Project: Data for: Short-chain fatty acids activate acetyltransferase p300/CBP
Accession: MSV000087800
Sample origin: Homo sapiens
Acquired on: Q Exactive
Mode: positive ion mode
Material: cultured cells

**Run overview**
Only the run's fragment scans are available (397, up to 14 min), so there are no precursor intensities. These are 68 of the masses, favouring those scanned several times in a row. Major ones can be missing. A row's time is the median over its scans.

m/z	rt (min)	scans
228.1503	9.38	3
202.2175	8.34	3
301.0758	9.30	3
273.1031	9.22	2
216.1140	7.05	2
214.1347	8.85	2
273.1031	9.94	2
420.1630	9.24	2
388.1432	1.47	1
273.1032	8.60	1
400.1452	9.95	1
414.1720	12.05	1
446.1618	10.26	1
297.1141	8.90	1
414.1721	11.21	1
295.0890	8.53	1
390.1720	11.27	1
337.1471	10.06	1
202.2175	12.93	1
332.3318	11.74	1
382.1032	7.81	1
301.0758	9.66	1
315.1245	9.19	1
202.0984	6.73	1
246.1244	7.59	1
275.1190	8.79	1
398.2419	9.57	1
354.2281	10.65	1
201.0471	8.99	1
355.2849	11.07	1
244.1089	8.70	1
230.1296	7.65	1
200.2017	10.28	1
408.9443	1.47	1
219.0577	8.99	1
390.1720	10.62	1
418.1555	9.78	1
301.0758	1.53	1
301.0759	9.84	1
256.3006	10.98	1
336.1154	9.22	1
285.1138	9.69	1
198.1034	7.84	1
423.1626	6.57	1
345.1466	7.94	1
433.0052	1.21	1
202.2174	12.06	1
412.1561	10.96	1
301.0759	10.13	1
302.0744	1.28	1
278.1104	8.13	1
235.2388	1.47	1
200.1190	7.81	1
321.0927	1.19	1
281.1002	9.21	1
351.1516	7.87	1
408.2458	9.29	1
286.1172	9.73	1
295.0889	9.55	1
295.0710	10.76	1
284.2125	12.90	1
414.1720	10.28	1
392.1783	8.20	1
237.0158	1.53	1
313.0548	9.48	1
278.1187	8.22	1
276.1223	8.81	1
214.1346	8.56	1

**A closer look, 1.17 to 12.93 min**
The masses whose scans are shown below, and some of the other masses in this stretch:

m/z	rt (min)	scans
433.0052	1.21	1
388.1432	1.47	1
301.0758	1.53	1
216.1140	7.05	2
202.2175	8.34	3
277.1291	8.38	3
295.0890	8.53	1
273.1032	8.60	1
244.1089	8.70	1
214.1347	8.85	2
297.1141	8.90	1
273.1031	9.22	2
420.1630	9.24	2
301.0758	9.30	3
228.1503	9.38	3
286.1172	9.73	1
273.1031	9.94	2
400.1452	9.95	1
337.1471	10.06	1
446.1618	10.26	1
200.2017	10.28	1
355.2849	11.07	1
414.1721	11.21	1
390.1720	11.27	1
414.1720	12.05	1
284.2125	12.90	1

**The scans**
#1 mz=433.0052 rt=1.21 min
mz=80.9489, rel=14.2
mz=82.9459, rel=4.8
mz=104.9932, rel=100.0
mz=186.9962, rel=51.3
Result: Reads as salt cluster ion (C10H15O10Na6+).

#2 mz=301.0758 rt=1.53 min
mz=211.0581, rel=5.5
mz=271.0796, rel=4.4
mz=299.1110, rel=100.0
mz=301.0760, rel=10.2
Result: Ion formula probably C18H15NaOP+. Another ion of the same compound would help confirm this. Some main peaks are unassigned, so the spectrum may be mixed.

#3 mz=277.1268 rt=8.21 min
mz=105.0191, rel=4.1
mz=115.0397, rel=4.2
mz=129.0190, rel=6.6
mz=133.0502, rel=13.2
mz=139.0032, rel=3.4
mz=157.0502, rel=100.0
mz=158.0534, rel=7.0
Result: Candidate ion formulas, none certain: C10H22NaO7+, score 0.45.

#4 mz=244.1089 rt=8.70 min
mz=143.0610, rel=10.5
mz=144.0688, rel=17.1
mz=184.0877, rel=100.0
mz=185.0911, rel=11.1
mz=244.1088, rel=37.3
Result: C13H14N3O2+; most likely C13H13N3O2 as [M+H]+. No structure assigned.
Assigned peaks: 143.0610 C9H7N2+; 144.0688 C9H8N2+•; 184.0877 C11H10N3+; 244.1088 precursor

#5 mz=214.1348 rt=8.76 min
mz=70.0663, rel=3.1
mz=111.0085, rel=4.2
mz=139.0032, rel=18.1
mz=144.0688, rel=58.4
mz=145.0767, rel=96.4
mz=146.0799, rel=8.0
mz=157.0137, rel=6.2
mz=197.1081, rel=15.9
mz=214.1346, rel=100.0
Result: C13H16N3+; most likely C13H15N3 as [M+H]+. No structure assigned.
Assigned peaks: 144.0688 C9H8N2+•; 145.0767 C9H9N2+; 197.1081 C13H13N2+; 214.1346 precursor

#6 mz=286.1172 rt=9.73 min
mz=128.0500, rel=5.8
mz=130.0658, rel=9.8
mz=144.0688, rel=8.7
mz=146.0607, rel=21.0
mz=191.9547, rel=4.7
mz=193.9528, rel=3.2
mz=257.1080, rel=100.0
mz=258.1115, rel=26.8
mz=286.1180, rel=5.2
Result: Ion formula probably C18H13N4+. The selected precursor is its M+1 isotope peak.

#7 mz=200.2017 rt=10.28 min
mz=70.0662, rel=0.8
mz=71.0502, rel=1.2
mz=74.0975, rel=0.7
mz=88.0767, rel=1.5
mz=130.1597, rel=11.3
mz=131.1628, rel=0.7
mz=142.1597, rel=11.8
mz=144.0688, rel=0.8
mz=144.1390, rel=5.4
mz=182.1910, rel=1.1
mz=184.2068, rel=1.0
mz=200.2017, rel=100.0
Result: C12H26NO+; most likely C12H25NO as [M+H]+. No structure assigned.
Assigned peaks: 70.0662 C4H8N+; 71.0502 C4H7O+; 74.0975 C4H12N+; 88.0767 C4H10NO+; 130.1597 C8H20N+; 142.1597 C9H20N+; 144.1390 C8H18NO+; 182.1910 C12H24N+; 200.2017 precursor
Chance of each structure for C12H25NO [M+H]+: N,N-dibutylbutanamide, CCCCN(CCCC)C(=O)CCC: 0.17; 4-(dibutylamino)butanal, CCCCN(CCCC)CCCC=O: 0.07; none of these: 0.76

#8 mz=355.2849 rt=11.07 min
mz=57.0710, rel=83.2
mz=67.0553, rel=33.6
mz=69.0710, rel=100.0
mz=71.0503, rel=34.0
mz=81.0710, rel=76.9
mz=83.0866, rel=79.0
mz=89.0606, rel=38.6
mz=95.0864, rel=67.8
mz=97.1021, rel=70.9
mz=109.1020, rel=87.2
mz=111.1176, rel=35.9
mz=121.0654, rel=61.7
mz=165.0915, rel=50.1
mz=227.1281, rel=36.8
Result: The ion is C21H39O4+.
Assigned peaks: 57.0710 C4H9+; 67.0553 C5H7+; 69.0710 C5H9+; 71.0503 C4H7O+; 81.0710 C6H9+; 83.0866 C6H11+; 95.0864 C7H11+; 97.1021 C7H13+; 109.1020 C8H13+; 111.1176 C8H15+; 121.0654 C8H9O+; 165.0915 C10H13O2+; 227.1281 C12H19O4+

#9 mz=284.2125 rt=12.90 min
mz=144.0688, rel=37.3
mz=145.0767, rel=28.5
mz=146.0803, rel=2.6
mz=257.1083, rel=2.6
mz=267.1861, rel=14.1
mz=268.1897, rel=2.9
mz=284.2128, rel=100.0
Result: Level 4: C18H25N3 | [M+H]+.
Assigned peaks: 144.0688 C9H8N2+•; 145.0767 C9H9N2+; 267.1861 C18H23N2+; 284.2128 precursor

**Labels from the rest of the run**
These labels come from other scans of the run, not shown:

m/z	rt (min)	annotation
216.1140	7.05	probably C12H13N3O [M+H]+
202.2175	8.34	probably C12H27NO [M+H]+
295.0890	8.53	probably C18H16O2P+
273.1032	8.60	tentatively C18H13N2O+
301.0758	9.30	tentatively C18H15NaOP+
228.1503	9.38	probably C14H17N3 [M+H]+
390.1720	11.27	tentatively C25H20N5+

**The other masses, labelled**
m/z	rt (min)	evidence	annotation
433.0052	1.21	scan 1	probably a salt cluster ion
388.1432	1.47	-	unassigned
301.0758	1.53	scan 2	tentatively C18H15NaOP+ (the spectrum may be mixed)
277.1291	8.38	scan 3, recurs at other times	unassigned (perhaps background, or a peak's tail)
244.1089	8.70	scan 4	probably C13H13N3O2 [M+H]+
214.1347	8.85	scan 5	probably C13H15N3 [M+H]+
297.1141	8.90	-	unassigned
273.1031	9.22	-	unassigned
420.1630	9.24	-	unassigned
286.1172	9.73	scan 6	perhaps an isotope peak of C18H13N4+
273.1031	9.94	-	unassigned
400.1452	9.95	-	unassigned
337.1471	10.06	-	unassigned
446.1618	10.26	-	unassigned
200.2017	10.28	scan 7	probably C12H25NO [M+H]+
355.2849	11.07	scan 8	C21H39O4+
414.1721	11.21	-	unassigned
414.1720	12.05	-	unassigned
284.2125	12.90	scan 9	probably C18H25N3 [M+H]+